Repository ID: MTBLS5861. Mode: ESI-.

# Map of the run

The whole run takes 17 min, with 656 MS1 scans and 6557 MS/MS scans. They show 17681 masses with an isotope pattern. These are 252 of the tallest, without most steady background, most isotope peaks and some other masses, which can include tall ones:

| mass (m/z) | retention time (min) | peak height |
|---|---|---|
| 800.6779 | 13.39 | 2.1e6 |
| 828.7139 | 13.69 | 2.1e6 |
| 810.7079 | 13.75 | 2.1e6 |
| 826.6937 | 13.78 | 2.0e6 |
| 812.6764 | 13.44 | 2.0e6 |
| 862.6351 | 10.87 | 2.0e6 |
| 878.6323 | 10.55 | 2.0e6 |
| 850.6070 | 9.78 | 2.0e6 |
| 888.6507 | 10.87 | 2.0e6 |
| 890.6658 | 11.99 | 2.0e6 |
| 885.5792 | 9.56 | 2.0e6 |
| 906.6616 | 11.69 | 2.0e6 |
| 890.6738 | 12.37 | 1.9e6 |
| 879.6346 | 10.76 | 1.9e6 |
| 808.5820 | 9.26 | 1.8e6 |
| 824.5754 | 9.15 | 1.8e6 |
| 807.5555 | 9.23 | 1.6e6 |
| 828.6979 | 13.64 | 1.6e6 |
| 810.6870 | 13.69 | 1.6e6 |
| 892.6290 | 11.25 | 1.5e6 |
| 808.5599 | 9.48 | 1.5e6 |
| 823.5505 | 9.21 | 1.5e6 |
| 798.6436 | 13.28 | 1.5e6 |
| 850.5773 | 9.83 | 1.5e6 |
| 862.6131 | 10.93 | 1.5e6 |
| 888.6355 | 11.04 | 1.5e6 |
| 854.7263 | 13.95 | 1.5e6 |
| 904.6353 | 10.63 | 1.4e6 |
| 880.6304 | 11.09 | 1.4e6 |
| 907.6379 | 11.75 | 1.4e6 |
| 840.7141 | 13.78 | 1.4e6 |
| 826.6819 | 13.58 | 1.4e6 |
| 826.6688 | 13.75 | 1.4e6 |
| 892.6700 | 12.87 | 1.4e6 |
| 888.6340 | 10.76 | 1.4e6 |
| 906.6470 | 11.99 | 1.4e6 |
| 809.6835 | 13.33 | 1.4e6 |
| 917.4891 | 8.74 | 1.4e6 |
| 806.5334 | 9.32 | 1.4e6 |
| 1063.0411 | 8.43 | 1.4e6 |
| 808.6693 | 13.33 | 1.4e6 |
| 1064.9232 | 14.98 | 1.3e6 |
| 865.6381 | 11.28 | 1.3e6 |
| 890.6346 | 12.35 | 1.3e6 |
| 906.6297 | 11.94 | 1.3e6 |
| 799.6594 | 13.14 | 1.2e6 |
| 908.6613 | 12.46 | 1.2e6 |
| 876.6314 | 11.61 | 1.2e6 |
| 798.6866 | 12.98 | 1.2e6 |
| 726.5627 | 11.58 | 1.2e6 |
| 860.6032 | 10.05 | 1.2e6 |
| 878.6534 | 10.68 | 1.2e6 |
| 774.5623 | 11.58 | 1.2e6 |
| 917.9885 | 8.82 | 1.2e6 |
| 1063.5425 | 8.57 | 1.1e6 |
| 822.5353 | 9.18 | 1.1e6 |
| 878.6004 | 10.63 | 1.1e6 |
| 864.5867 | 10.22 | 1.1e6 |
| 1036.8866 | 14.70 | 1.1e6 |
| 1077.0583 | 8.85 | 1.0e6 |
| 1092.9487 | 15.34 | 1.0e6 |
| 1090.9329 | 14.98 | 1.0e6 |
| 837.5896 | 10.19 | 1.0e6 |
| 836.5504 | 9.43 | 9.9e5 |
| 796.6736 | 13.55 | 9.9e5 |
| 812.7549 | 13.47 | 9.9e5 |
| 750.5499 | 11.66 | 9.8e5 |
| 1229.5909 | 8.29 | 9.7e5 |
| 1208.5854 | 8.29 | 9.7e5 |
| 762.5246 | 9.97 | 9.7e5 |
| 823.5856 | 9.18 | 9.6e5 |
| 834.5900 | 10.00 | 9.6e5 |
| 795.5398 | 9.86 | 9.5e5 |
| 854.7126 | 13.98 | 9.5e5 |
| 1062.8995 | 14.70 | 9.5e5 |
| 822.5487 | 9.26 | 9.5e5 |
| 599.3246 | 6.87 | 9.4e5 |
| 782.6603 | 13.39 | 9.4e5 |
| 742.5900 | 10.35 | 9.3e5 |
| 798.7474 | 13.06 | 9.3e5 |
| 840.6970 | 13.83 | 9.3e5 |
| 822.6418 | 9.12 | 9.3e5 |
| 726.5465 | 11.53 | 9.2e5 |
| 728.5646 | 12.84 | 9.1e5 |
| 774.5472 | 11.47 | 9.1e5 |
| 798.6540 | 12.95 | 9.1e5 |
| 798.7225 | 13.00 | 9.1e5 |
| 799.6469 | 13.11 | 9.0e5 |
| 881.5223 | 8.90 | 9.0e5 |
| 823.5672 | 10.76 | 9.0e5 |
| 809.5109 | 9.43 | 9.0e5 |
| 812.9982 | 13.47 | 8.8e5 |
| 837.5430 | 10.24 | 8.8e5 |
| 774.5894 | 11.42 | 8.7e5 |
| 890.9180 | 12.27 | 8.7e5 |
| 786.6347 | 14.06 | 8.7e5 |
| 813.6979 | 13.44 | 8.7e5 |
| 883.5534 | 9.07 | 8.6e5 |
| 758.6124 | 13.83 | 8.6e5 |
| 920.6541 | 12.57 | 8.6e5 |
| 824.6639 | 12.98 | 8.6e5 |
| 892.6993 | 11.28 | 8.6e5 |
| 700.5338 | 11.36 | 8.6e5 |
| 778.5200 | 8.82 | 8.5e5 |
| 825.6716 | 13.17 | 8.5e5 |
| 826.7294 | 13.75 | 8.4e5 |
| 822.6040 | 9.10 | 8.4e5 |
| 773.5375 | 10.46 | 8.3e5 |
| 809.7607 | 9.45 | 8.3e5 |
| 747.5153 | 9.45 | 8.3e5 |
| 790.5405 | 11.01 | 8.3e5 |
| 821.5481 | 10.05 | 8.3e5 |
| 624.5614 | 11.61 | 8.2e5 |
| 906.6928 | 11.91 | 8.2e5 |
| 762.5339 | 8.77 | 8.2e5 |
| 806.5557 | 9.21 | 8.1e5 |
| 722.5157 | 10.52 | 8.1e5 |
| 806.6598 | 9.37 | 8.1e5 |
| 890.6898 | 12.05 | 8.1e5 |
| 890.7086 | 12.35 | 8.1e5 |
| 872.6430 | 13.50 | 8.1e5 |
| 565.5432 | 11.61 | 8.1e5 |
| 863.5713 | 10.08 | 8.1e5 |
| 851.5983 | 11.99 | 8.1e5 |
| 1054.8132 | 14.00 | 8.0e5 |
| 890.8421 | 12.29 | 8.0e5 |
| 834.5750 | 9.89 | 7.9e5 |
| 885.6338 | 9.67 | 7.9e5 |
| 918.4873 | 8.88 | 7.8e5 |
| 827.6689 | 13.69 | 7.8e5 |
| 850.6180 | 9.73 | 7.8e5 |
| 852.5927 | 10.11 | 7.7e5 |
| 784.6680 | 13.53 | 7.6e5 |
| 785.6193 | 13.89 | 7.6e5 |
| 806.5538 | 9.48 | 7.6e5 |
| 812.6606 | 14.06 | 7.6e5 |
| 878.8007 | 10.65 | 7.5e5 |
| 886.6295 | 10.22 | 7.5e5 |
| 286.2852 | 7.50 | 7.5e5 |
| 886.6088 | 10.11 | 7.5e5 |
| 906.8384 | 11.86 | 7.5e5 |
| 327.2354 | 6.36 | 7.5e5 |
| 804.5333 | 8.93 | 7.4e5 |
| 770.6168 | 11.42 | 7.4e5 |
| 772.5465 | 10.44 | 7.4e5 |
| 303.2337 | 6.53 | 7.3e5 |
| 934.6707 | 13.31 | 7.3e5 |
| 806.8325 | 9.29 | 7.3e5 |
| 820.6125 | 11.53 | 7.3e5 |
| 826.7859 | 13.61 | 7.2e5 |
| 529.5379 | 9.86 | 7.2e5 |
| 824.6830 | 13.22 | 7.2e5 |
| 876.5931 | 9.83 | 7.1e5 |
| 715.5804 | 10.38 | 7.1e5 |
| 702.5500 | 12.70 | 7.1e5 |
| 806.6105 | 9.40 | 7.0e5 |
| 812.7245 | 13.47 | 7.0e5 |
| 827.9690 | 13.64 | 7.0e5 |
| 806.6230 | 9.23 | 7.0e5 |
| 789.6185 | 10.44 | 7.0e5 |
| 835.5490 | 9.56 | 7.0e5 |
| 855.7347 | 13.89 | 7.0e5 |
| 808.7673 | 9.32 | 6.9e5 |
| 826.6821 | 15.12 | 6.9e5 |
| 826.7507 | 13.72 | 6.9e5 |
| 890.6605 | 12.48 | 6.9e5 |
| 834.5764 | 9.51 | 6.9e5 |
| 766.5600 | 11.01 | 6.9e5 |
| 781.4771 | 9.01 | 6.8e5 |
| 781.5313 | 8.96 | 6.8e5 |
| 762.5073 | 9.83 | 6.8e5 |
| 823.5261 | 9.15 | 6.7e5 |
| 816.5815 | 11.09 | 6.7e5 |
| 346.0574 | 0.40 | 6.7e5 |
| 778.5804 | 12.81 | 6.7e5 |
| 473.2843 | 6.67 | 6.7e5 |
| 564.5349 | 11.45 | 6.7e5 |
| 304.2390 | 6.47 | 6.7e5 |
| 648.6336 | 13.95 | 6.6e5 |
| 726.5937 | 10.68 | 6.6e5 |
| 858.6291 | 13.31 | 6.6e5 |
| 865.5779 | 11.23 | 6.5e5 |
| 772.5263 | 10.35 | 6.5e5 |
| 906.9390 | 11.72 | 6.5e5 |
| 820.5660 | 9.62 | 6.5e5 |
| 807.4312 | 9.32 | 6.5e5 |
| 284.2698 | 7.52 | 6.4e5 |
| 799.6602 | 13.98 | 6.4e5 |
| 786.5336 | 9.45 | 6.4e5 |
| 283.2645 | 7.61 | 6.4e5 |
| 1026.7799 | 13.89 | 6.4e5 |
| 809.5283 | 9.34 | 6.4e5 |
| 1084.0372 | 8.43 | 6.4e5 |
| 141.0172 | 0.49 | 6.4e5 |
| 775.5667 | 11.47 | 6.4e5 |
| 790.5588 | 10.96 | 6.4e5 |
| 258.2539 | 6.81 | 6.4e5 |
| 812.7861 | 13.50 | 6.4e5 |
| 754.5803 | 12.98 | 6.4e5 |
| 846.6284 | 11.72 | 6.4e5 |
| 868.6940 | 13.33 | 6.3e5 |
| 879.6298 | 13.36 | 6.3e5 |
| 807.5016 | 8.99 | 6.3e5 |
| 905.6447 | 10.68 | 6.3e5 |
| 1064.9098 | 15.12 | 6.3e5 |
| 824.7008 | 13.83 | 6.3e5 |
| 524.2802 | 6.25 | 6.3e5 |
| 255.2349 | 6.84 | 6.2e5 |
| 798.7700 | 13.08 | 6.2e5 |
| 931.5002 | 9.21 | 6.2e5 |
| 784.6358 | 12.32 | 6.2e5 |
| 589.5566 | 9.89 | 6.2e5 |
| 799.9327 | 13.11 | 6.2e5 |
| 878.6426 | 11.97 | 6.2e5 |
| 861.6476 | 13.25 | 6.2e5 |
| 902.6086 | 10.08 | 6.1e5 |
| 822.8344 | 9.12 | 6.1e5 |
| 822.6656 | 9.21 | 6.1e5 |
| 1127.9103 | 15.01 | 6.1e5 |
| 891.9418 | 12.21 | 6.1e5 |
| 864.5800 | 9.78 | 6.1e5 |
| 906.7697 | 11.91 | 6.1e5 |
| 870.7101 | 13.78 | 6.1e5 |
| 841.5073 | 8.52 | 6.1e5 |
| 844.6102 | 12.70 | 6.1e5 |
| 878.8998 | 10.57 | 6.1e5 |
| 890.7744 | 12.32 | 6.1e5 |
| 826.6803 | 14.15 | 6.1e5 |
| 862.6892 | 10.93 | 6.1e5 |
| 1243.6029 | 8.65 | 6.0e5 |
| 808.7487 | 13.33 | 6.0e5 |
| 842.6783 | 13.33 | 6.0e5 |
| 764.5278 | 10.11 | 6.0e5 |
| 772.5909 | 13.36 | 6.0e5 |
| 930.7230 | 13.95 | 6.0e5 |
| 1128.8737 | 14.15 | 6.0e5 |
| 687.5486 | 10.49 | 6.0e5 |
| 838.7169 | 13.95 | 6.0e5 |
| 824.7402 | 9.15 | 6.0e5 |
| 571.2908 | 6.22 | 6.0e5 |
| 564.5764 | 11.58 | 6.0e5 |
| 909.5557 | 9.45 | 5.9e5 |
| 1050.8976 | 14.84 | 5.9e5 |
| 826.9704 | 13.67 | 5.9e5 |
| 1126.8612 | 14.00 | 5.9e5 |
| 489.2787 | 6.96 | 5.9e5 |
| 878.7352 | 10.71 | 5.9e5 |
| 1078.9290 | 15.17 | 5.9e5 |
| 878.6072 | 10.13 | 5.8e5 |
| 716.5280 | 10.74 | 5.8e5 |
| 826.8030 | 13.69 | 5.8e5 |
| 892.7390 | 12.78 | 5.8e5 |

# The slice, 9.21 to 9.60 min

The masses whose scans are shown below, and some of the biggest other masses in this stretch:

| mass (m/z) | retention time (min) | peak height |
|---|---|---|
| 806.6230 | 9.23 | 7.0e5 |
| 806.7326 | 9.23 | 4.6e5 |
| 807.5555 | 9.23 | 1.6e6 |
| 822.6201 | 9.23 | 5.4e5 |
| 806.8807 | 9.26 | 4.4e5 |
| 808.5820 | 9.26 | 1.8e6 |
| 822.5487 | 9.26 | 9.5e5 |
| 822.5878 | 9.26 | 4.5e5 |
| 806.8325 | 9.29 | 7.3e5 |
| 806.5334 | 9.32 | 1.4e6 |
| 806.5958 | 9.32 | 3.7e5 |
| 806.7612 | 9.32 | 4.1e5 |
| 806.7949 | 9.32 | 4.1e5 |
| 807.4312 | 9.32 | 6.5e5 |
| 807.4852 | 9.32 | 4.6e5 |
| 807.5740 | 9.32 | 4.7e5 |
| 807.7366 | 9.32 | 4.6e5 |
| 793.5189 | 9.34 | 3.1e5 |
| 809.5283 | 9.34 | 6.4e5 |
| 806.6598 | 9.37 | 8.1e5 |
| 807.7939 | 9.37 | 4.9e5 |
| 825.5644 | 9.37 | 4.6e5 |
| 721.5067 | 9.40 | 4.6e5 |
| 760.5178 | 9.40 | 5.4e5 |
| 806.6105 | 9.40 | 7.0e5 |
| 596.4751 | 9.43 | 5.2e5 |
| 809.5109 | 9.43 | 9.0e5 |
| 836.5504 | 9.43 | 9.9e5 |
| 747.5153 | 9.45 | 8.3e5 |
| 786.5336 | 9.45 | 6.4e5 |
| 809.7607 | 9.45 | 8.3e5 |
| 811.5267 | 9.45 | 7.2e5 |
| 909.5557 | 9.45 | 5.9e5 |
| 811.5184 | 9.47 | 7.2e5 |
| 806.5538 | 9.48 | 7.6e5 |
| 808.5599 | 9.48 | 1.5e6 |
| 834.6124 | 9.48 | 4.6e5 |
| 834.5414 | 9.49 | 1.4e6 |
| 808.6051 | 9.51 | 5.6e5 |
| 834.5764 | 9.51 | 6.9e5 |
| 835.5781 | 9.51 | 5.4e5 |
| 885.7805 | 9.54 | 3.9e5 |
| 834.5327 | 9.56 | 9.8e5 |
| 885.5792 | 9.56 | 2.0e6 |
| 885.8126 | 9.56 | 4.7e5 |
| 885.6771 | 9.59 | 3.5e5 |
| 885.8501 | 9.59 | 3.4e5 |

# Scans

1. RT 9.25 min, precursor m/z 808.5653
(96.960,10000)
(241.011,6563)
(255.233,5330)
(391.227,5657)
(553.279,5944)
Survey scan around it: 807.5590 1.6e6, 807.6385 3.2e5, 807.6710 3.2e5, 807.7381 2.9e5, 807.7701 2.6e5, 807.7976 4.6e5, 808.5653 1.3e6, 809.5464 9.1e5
Fragment formulas: 391.227 C26H31O3-, 96.960 HO4S-. A weak lead: SHexCer 36:0;O2, C42H83NO11S, [M-H]-. The spectrum may be mixed.

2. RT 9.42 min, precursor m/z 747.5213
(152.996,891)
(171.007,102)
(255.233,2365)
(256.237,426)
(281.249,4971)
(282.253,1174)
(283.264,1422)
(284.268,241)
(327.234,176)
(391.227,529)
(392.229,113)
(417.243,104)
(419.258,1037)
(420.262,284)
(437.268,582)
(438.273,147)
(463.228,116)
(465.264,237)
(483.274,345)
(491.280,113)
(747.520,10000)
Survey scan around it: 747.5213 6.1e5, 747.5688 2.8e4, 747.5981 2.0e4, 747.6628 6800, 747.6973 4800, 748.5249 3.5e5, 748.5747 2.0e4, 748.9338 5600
Fragment formulas: 419.258 C21H40O6P-, 283.264 C18H35O2-, 281.249 C18H33O2-, 255.233 C16H31O2-. phosphatidylglycerol (or its isomer BMP); PG 16:0_18:1; C40H77O10P; [M-H]-.

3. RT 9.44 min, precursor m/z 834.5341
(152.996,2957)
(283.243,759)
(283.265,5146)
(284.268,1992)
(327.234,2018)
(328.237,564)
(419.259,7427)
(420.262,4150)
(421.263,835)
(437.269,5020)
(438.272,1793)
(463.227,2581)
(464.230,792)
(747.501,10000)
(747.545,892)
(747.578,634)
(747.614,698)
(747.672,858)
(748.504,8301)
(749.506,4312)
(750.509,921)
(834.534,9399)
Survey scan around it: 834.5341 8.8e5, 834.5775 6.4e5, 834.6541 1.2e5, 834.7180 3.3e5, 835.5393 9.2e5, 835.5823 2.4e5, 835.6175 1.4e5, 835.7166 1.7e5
Lipid PS 40:6 (C46H78NO10P, [M-H]-); chains and positions are not fixed.

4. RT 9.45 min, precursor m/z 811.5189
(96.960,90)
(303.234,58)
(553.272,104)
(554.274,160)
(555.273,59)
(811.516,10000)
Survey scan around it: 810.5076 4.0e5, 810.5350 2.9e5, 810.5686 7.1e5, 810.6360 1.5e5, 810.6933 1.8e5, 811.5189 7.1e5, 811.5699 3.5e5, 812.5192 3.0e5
Tentative composition C44H76O11P-. This scan alone may not settle the call. The spectrum may be mixed.

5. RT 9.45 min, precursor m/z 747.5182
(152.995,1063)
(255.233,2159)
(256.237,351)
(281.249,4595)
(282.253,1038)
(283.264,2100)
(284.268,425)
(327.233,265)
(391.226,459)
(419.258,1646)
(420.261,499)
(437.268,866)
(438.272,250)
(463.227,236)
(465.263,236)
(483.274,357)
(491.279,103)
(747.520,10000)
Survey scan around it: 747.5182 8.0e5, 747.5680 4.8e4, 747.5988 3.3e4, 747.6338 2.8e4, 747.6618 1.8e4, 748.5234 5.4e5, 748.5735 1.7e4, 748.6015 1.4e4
Assigned ions: 283.264 C18H35O2-, 281.249 C18H33O2-, 255.233 C16H31O2-. PG 16:0_18:1, C40H77O10P, [M-H]-; phosphatidylglycerol (or its isomer BMP) by its class-specific fragments. Double-bond positions are not determined.

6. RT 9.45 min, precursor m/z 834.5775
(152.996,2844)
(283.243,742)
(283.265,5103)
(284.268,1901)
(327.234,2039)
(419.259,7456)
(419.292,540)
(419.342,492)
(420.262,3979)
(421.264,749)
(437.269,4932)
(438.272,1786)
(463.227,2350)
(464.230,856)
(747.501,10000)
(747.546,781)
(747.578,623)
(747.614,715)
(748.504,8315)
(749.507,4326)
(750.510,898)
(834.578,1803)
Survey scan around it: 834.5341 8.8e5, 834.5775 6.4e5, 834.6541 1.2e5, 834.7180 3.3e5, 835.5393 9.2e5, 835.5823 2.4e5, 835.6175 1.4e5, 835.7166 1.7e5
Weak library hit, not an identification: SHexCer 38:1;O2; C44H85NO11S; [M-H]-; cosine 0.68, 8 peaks. The spectrum may be mixed.

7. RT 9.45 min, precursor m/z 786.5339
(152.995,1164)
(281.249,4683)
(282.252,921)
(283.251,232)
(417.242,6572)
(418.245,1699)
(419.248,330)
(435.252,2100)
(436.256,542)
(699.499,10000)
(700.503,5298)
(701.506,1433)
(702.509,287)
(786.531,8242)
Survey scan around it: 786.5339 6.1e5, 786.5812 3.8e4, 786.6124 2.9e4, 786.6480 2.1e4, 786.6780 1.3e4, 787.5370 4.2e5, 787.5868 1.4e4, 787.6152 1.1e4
Fragments are those of a phosphatidylserine. Mass fits PS 18:1_18:1, C42H78NO10P, as [M-H]-. Double-bond positions are not determined.

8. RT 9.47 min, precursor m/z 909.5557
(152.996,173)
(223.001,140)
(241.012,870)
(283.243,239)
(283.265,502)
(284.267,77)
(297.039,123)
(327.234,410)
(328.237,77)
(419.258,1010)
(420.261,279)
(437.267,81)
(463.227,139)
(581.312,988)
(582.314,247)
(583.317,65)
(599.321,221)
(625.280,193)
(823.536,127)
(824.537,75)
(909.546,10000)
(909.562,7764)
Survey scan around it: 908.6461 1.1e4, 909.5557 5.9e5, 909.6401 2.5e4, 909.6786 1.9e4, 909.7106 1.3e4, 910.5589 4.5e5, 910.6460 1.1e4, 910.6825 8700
Assigned ions: 581.312 C27H50O11P-, 283.265 C18H35O2-, 241.012 C6H10O8P-. Lipid: PI 18:0_22:6 (C49H83O13P, [M-H]-). Chain lengths come from the fragments; sn-positions and double-bond positions are open.

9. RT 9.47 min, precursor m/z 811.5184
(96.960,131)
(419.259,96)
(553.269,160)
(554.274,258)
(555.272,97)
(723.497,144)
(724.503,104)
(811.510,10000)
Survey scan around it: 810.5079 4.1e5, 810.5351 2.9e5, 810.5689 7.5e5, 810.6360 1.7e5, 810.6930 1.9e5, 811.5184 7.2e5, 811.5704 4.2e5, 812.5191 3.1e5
Tentative composition C44H76O11P-. This scan alone may not settle the call. The spectrum may be mixed.

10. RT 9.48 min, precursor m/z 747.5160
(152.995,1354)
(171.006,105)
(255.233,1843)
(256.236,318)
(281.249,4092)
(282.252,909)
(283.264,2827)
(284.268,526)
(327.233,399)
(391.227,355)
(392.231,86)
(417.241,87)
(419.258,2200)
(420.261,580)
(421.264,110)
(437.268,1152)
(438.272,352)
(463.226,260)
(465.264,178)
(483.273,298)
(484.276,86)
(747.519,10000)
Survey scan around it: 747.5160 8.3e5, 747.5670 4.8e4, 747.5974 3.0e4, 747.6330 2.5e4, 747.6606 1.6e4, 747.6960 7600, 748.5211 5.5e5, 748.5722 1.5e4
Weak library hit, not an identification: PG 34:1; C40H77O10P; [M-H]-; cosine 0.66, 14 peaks.

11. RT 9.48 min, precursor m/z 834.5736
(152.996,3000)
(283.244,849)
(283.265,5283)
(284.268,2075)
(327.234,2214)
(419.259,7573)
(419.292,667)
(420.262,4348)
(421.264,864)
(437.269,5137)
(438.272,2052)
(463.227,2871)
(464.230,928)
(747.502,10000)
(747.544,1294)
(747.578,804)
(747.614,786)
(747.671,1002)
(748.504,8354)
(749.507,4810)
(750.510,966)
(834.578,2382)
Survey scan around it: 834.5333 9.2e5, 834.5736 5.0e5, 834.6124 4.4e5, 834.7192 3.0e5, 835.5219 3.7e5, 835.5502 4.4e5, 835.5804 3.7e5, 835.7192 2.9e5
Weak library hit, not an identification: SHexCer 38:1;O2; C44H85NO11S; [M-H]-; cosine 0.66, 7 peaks. The spectrum may be mixed.

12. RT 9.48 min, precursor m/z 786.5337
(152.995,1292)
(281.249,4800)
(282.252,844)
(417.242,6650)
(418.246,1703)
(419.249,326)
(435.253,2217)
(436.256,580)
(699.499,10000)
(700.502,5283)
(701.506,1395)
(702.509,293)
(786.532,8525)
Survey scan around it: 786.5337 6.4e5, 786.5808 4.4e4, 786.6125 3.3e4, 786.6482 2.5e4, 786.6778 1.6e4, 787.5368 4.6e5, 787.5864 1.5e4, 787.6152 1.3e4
Assigned ions: 435.253 C21H40O7P-, 281.249 C18H33O2-. Fragments are those of a phosphatidylserine. Mass fits PS 18:1_18:1, C42H78NO10P, as [M-H]-. Chain lengths come from the fragments; sn-positions and double-bond positions are open.

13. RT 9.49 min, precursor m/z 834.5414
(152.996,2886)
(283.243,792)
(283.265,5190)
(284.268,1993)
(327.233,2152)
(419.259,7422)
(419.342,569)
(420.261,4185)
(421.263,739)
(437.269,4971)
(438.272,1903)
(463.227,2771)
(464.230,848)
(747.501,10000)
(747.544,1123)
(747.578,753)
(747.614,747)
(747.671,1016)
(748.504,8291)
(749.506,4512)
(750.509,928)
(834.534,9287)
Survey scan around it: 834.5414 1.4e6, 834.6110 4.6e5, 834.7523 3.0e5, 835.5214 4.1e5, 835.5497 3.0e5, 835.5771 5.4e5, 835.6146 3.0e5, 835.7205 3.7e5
Assigned product ions: 463.227 C25H36O6P-, 283.265 C18H35O2-, 283.243 C21H31-, 152.996 C3H6O5P-. Ion formula C46H77NO10P-; adduct and structure open.

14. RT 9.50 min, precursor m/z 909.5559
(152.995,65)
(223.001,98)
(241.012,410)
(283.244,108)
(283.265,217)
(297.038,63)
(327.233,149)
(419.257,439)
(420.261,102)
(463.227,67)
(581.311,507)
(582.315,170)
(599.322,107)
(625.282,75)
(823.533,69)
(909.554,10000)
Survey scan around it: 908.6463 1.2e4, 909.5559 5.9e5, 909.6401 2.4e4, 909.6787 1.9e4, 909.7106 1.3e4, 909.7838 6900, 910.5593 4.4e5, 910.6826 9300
Peaks explained: 581.311 C27H50O11P-, 283.265 C18H35O2-. phosphatidylinositol; PI 18:0_22:6; C49H83O13P; [M-H]-. Chain lengths come from the fragments; sn-positions and double-bond positions are open.

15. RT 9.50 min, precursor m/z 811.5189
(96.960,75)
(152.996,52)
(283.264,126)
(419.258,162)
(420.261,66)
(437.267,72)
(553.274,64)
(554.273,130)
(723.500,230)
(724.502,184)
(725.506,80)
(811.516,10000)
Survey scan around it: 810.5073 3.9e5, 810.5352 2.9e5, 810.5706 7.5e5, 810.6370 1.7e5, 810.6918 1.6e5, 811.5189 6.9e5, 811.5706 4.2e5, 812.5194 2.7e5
Assigned ions: 553.274 C25H46O11P-, 283.264 C18H35O2-, 152.996 C3H6O5P-. Tentative composition C44H76O11P-. The spectrum may be mixed.

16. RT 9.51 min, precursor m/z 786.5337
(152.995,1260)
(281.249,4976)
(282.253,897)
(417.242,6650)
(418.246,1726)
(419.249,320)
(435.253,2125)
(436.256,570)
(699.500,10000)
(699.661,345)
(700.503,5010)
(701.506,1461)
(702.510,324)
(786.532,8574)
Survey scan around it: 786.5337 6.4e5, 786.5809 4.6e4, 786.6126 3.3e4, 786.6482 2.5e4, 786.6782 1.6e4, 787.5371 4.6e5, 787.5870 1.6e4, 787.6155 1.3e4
Fragments: 435.253 C21H40O7P-, 281.249 C18H33O2-. [M-H]- of PS 18:1_18:1, C42H78NO10P (rule-based lipid annotation). Double-bond positions are not determined.

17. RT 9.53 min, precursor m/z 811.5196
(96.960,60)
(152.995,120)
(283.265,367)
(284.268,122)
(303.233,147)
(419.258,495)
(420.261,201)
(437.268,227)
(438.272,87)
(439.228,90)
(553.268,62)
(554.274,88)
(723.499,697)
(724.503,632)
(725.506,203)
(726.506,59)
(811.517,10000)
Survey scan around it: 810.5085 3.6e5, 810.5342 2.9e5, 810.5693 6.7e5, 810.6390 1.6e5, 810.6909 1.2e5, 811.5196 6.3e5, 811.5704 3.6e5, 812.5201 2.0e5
Assigned product ions: 303.233 C20H31O2-, 283.265 C18H35O2-, 152.995 C3H6O5P-. Tentative composition C44H76O11P-. The spectrum may be mixed.

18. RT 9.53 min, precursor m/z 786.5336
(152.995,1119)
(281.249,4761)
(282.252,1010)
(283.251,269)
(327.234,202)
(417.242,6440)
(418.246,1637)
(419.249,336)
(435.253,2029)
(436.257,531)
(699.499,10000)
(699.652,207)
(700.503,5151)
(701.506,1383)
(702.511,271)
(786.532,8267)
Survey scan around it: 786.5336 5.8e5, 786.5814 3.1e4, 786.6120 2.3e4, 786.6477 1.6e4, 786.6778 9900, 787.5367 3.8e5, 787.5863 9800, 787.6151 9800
Assigned product ions: 435.253 C21H40O7P-, 281.249 C18H33O2-. The fragments point to phosphatidylserine: PS 18:1_18:1, C42H78NO10P, [M-H]-. Chain lengths come from the fragments; sn-positions and double-bond positions are open.

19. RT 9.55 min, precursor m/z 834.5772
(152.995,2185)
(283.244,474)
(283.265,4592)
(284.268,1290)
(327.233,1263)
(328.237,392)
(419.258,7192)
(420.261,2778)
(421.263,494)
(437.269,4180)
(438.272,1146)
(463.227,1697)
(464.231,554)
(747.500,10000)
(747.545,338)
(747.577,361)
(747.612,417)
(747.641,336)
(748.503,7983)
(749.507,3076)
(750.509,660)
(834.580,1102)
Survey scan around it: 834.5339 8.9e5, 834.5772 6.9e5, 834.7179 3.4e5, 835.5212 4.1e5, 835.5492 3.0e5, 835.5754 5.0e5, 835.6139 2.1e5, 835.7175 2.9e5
Peaks explained: 437.269 C28H37O4-, 419.258 C28H35O3-, 283.265 C18H35O2-. [M-H]- of C44H85NO11S. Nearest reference: SHexCer 38:1;O2; the fit is partial. Belongs to sulfatide.

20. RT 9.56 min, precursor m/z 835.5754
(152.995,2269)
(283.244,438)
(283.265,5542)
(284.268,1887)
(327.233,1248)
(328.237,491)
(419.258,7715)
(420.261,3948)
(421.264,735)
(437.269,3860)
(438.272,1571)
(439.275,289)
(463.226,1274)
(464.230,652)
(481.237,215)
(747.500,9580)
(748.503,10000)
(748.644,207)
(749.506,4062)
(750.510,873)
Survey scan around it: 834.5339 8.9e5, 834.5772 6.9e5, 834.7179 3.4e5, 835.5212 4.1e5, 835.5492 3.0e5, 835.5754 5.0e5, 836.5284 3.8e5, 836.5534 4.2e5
Peaks explained: 747.500 C43H72O8P-, 283.265 C18H35O2-, 283.244 C21H31-, 152.995 C3H6O5P-. Tentative composition C44H84O12P-. The spectrum may be mixed.

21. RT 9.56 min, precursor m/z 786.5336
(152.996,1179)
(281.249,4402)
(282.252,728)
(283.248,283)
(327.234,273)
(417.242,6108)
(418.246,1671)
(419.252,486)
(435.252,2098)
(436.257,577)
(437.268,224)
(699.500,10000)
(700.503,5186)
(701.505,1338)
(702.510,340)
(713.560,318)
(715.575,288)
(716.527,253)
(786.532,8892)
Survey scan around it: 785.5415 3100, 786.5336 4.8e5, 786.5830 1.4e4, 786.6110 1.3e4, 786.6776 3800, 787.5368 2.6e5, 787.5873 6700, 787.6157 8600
Fragment formulas: 435.252 C21H40O7P-, 281.249 C18H33O2-. The fragments point to phosphatidylserine: PS 18:1_18:1, C42H78NO10P, [M-H]-. Chain lengths come from the fragments; sn-positions and double-bond positions are open.

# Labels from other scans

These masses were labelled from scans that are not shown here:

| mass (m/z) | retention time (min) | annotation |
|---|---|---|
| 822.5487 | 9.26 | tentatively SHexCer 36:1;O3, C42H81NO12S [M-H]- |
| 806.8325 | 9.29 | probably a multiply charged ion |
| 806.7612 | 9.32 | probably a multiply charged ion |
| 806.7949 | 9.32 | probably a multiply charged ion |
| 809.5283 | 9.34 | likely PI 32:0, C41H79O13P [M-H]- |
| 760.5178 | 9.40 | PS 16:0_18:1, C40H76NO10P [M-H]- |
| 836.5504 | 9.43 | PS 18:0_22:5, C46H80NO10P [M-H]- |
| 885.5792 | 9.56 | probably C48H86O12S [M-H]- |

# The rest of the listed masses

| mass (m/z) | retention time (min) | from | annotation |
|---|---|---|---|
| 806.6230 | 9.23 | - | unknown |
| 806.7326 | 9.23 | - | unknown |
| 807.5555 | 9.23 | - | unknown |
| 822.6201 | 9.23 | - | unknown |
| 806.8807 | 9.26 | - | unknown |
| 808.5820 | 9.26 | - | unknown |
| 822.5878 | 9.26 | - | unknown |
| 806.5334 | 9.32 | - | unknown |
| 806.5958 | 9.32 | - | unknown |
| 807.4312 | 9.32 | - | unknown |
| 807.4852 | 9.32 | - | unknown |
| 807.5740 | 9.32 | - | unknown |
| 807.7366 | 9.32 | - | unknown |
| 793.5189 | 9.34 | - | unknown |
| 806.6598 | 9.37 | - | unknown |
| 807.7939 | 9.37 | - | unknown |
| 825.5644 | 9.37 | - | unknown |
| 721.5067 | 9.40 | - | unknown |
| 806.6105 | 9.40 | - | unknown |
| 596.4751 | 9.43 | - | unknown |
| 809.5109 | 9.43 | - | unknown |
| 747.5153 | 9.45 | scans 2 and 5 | PG 16:0_18:1 or its isomer BMP, C40H77O10P [M-H]- |
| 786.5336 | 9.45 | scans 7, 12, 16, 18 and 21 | PS 18:1_18:1, C42H78NO10P [M-H]- |
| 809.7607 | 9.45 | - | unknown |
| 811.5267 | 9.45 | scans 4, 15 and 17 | tentatively C44H76O11P- (the spectrum may be mixed) |
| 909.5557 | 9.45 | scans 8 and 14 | PI 18:0_22:6, C49H83O13P [M-H]- |
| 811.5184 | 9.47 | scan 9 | tentatively C44H76O11P- (the spectrum may be mixed) |
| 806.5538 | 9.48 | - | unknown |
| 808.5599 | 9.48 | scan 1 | tentatively SHexCer 36:0;O2, C42H83NO11S [M-H]- (the spectrum may be mixed) |
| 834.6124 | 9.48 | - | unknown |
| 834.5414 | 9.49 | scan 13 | C46H77NO10P- |
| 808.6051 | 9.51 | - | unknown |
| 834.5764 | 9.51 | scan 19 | tentatively SHexCer 38:1;O2 or an isomer, C44H85NO11S [M-H]- |
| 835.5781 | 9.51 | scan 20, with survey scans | probably an isotope peak of 834.5764, and not the ion that its scan alone suggests |
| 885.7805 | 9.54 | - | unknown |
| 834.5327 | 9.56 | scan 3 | PS 40:6, C46H78NO10P [M-H]- |
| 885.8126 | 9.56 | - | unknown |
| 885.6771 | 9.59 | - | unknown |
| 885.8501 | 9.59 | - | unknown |